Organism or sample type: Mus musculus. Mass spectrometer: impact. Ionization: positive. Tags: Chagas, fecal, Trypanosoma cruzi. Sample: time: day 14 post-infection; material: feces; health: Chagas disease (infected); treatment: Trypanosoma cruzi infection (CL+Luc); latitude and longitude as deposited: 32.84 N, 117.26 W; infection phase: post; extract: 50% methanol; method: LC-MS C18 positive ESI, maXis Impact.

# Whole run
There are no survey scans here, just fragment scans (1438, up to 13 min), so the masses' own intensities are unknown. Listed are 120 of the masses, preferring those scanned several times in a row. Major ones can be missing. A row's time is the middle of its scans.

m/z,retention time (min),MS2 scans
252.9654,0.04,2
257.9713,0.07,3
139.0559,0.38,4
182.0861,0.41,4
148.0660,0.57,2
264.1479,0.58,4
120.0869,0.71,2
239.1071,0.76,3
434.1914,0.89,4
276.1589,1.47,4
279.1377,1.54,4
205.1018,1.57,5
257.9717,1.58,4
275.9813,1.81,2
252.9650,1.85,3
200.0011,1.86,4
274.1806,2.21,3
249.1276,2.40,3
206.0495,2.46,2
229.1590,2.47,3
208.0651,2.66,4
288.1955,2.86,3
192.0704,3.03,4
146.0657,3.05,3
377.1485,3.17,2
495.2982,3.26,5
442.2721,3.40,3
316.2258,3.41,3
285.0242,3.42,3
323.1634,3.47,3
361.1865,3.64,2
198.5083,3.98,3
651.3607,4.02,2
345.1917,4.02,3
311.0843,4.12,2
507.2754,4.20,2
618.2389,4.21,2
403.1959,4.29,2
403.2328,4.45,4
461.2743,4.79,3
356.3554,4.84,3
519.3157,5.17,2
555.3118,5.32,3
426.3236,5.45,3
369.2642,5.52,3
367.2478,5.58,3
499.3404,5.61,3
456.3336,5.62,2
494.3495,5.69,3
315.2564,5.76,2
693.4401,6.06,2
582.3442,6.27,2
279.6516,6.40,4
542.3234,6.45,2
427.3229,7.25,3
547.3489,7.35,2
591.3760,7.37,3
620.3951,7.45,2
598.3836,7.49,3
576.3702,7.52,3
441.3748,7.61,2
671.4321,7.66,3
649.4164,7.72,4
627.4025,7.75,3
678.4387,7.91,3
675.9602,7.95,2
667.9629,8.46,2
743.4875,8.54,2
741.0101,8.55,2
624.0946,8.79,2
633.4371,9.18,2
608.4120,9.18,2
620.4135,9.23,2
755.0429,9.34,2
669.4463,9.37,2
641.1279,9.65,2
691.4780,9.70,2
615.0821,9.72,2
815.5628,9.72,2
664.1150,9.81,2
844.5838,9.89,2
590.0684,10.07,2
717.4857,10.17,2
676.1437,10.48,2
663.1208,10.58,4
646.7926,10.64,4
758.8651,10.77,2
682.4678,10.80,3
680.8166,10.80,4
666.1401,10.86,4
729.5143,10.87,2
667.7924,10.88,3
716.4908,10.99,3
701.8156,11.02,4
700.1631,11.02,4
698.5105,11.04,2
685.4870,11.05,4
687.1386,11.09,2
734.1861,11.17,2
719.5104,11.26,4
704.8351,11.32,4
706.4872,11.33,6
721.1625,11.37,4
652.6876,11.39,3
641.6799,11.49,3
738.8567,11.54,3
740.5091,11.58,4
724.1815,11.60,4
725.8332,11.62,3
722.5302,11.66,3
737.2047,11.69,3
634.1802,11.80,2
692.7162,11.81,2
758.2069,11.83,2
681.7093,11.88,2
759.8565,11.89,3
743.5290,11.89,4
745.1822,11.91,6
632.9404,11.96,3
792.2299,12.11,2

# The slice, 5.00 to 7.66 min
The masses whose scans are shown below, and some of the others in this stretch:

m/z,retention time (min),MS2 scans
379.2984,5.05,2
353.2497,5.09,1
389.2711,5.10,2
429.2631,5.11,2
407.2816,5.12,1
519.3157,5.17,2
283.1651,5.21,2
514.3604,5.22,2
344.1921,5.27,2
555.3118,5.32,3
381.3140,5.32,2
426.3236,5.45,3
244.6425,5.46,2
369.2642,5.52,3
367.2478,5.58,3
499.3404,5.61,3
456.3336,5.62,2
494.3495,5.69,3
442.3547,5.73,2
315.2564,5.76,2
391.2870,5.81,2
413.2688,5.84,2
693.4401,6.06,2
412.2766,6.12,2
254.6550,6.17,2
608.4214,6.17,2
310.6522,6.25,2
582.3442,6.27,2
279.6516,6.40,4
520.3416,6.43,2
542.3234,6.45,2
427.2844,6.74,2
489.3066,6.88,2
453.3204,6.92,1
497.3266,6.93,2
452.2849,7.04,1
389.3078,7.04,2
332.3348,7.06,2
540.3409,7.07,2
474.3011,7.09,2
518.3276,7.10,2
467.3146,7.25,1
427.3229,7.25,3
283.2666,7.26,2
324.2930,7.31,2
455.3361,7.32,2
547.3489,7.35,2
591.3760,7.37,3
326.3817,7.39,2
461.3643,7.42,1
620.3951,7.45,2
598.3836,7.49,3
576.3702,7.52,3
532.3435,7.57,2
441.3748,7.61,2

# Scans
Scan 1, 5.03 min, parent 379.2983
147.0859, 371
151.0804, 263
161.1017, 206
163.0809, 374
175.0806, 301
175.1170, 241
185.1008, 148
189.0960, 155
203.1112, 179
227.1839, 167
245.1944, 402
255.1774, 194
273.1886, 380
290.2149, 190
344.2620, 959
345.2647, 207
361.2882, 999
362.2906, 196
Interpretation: Losses from the precursor: H2O to 361.2882, H2O + NH3 to 344.2620. Best ion formula, uncertain: C22H39N2O3+. This scan alone may not settle the call. Some main peaks are unassigned, so the spectrum may be mixed.

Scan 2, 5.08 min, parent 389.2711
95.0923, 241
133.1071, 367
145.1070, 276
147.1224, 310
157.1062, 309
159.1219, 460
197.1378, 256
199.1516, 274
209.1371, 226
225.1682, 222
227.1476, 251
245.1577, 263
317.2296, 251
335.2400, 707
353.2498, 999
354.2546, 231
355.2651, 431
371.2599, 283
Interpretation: Losses from the precursor: H2O to 371.2599, 2 H2O to 353.2498, 3 H2O to 335.2400. [M+H-H2O]+ of C24H38O5; a weak lead is CC(CCC(=O)O)C1CCC2C3C(=O)C(O)C4CC(O)CCC4(C)C3CCC12C or something close to it. Some main peaks are unassigned, so the spectrum may be mixed.

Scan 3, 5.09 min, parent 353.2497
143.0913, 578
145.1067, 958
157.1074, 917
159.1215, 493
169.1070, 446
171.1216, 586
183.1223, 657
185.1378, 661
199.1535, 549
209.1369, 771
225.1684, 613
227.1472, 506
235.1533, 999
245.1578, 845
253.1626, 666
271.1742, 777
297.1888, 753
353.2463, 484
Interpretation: Losses from the precursor: C4H8 to 297.1888. Best ion formula, uncertain: C24H33O2+. This scan alone may not settle the call. Some main peaks are unassigned, so the spectrum may be mixed.

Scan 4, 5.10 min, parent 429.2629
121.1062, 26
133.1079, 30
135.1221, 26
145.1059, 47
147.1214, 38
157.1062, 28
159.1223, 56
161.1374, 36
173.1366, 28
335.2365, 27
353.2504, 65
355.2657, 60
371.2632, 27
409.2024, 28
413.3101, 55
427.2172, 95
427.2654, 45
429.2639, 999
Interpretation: Ion formula C24H38NaO5+; adduct and structure open. This scan alone may not settle the call.

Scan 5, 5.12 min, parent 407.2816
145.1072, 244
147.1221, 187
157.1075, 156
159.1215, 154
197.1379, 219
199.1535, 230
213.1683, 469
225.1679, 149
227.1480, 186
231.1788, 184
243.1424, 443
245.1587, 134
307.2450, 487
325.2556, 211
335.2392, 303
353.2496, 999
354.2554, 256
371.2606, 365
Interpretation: Appears at about the same time as scan 2, and the two masses fit one molecule, C24H38O5, as [M+H-H2O]+ there and [M+H]+ here. So this ion is probably C24H39O5+.

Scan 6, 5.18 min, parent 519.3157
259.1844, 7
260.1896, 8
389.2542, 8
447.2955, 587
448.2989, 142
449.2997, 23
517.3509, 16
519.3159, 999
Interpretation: Ion C24H48NaO10+, likely [M+Na]+ of C24H48O10; structure open. Estimated probability 0.85. Class: Carboxylic acids and derivatives.
Ranked candidates for C24H48O10 [M+Na]+:
  CC(O)COC(C)COC(C)COC(C)COC(C)COC(C)COC(C)COCCC(=O)O (0.22)
  CC(O)COC(C)COC(C)COC(C)COC(C)COC(C)COC(C)COC(C)C(=O)O (in silico) (0.04)
  CCCCCCCOCCOCCOCCOCCOCCOCCOCCOCCC(=O)O (0.03)
  CC(CO)OCC(C)OCC(C)OCC(C)OCC(C)OCC(C)OCC(C)OCCC(=O)O (in silico) (0.03)
  none of these (0.68)

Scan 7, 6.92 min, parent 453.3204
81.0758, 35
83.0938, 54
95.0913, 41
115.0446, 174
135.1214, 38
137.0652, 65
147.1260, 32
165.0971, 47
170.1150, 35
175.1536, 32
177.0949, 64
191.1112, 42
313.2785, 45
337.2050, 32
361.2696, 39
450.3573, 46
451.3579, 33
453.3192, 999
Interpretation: Best ion formula, uncertain: C24H46NaO6+. This scan alone may not settle the call.

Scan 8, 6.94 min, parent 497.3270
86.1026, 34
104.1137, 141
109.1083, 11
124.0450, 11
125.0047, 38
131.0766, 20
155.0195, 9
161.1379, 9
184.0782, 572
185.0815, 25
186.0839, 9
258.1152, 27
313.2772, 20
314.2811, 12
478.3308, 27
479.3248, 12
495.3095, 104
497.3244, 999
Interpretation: Best ion formula, uncertain: C29H46NaO5+. This scan alone may not settle the call.

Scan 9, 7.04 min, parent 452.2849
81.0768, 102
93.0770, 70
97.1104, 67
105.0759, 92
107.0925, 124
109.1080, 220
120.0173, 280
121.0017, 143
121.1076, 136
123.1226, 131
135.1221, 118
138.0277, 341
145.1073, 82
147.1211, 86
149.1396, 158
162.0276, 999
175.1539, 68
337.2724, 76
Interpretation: Best ion formula, uncertain: C25H42NO4S+. This scan alone may not settle the call. Some main peaks are unassigned, so the spectrum may be mixed.

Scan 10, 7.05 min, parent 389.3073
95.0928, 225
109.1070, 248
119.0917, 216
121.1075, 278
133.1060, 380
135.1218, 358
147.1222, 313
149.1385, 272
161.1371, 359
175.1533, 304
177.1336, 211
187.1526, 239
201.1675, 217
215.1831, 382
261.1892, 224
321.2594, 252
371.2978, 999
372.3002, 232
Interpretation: Losses from the precursor: H2O to 371.2978. Likely Methyl Deoxycholate, COC(=O)CCC(C)C1CCC2C3CCC4CC(O)CCC4(C)C3CC(O)C12C or a close isomer (C25H42O4, [M+H-H2O]+). Some main peaks are unassigned, so the spectrum may be mixed.

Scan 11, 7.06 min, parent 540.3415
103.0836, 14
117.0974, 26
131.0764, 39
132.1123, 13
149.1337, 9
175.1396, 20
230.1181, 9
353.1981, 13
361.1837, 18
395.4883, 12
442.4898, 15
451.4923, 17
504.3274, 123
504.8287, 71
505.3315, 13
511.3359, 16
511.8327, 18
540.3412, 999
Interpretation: By mass alone: 149.1337 C11H17+.

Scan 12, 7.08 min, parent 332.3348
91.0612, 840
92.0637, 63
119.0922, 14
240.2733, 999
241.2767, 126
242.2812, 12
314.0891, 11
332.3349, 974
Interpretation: Ion formula C23H42N+; adduct and structure open. This scan alone may not settle the call. Some main peaks are unassigned, so the spectrum may be mixed.

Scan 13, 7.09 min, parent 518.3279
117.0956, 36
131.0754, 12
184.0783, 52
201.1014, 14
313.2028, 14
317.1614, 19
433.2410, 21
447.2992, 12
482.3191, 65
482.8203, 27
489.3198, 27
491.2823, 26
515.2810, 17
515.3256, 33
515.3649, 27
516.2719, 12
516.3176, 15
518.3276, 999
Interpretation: Best ion formula, uncertain: C26H49NO7P+. This scan alone may not settle the call.

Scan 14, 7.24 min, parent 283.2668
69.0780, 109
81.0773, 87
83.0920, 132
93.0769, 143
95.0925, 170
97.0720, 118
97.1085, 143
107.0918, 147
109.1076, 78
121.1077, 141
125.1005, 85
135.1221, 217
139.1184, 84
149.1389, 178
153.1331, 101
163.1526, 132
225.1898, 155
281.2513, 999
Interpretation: Best ion formula, uncertain: C18H35O2+. Some main peaks are unassigned, so the spectrum may be mixed.

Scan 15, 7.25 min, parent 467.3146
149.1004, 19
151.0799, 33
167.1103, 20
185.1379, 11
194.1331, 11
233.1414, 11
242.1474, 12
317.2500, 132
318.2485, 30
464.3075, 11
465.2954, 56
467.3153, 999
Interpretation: Best ion formula, uncertain: C28H44NaO4+. This scan alone may not settle the call.

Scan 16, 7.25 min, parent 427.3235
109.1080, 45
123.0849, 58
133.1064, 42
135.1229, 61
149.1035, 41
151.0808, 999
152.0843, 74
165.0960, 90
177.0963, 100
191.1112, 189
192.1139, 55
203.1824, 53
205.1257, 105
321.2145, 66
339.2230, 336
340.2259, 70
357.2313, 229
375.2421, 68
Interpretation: Ion C28H43O3+, likely [M+H]+ of C28H42O3; structure open. Some main peaks are unassigned, so the spectrum may be mixed.

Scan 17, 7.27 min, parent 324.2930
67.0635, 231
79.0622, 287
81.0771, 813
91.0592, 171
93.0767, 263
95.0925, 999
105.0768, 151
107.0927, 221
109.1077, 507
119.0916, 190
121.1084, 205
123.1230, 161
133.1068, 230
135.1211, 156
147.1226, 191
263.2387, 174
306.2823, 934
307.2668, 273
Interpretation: Losses from the precursor: NH3 to 307.2668, H2O to 306.2823. Best ion formula, uncertain: C20H38NO2+. This scan alone may not settle the call. Some main peaks are unassigned, so the spectrum may be mixed.

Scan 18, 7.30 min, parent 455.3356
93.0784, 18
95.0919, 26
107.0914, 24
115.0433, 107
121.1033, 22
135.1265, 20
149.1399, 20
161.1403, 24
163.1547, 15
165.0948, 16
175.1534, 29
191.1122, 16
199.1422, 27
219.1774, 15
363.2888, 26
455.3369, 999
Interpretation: Best ion formula, uncertain: C24H48NaO6+. This scan alone may not settle the call.

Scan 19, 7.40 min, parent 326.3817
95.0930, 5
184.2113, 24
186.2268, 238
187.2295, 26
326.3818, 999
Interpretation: Best ion formula, uncertain: C22H48N+. This scan alone may not settle the call.

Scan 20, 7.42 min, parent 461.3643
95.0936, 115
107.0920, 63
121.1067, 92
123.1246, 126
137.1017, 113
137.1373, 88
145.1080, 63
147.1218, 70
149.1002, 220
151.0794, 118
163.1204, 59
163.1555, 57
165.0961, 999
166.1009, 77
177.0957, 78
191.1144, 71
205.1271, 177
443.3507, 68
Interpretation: Best ion formula, uncertain: C29H49O4+. This scan alone may not settle the call. Some main peaks are unassigned, so the spectrum may be mixed.

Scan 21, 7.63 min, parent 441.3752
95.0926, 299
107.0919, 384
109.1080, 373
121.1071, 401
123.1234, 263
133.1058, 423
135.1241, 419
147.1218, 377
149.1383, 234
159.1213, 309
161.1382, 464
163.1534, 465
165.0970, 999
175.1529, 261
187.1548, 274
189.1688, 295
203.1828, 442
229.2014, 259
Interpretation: Ion formula C30H49O2+; adduct and structure open. This scan alone may not settle the call. Some main peaks are unassigned, so the spectrum may be mixed.

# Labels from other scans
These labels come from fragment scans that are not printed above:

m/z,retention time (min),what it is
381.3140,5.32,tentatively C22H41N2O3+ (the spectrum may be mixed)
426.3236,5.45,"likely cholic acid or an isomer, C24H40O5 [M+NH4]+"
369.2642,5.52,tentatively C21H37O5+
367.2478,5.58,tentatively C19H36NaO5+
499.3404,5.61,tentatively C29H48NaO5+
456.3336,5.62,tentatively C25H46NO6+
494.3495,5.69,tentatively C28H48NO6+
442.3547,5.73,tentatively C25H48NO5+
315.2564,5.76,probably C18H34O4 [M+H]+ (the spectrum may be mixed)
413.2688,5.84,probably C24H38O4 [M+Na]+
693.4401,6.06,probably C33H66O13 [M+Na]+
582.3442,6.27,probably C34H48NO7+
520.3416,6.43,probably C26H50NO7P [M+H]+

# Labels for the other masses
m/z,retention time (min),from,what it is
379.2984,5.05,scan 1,tentatively C22H39N2O3+ (the spectrum may be mixed)
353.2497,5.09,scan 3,tentatively C24H33O2+ (the spectrum may be mixed)
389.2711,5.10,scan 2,"tentatively CC(CCC(=O)O)C1CCC2C3C(=O)C(O)C4CC(O)CCC4(C)C3CCC12C or an isomer, C24H38O5 [M+H-H2O]+ (the spectrum may be mixed)"
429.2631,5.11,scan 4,probably C24H38NaO5+
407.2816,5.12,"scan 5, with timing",probably [M+H]+ of the molecule that gives 389.2711 (C24H38O5)
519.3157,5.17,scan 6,probably C24H48O10 [M+Na]+
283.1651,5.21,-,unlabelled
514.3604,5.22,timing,probably [M+NH4]+ of the molecule that gives 519.3157 (C24H48O10)
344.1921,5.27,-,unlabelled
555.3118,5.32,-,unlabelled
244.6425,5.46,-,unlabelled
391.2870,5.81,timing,probably [M+H]+ of the molecule that gives 413.2688 (C24H38O4)
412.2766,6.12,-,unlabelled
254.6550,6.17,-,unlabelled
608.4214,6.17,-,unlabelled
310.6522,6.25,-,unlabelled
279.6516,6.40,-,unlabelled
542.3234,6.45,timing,probably [M+Na]+ of the molecule that gives 520.3416 (C26H50NO7P)
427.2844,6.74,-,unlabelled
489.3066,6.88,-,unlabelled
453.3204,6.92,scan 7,tentatively C24H46NaO6+
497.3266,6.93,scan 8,tentatively C29H46NaO5+
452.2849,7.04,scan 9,"tentatively C25H42NO4S+ (the spectrum may be mixed), in a PEG-type series, so probably a contaminant"
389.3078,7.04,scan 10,"likely Methyl Deoxycholate or an isomer, C25H42O4 [M+H-H2O]+ (the spectrum may be mixed)"
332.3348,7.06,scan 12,probably C23H42N+ (the spectrum may be mixed)
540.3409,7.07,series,"probably a PEG-type polymer or detergent, in a series with steps of C2H4O"
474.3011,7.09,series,"probably a PEG-type polymer or detergent, in a series with steps of C2H4O"
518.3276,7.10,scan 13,"tentatively C26H49NO7P+, in a PEG-type series, so probably a contaminant"
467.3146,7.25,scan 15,tentatively C28H44NaO4+
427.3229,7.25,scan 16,probably C28H42O3 [M+H]+ (the spectrum may be mixed)
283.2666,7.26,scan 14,tentatively C18H35O2+ (the spectrum may be mixed)
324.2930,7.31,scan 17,tentatively C20H38NO2+ (the spectrum may be mixed)
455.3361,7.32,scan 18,tentatively C24H48NaO6+
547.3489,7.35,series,"probably a PEG-type polymer or detergent, in a series with steps of C2H4O"
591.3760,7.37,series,"probably a PEG-type polymer or detergent, in a series with steps of C2H4O"
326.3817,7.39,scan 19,tentatively C22H48N+
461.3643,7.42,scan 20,tentatively C29H49O4+ (the spectrum may be mixed)
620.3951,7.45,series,"probably a PEG-type polymer or detergent, in a series with steps of C2H4O"
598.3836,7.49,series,"probably a PEG-type polymer or detergent, in a series with steps of C2H4O"
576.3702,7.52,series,"probably a PEG-type polymer or detergent, in a series with steps of C2H4O"
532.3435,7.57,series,"probably a PEG-type polymer or detergent, in a series with steps of C2H4O"
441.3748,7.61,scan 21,probably C30H49O2+ (the spectrum may be mixed)

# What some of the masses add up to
- At 5.10 min, 2 masses probably come from one molecule, tentatively CC(CCC(=O)O)C1CCC2C3C(=O)C(O)C4CC(O)CCC4(C)C3CCC12C or an isomer (C24H38O5): 389.2711 [M+H-H2O]+ and 407.2816 [M+H]+.
- At 5.17 min, 2 masses probably come from one molecule, C24H48O10: 519.3157 [M+Na]+ and 514.3604 [M+NH4]+.
- At 5.84 min, 2 masses probably come from one molecule, C24H38O4: 413.2688 [M+Na]+ and 391.2870 [M+H]+.
- At 6.43 min, 2 masses probably come from one molecule, C26H50NO7P: 520.3416 [M+H]+ and 542.3234 [M+Na]+.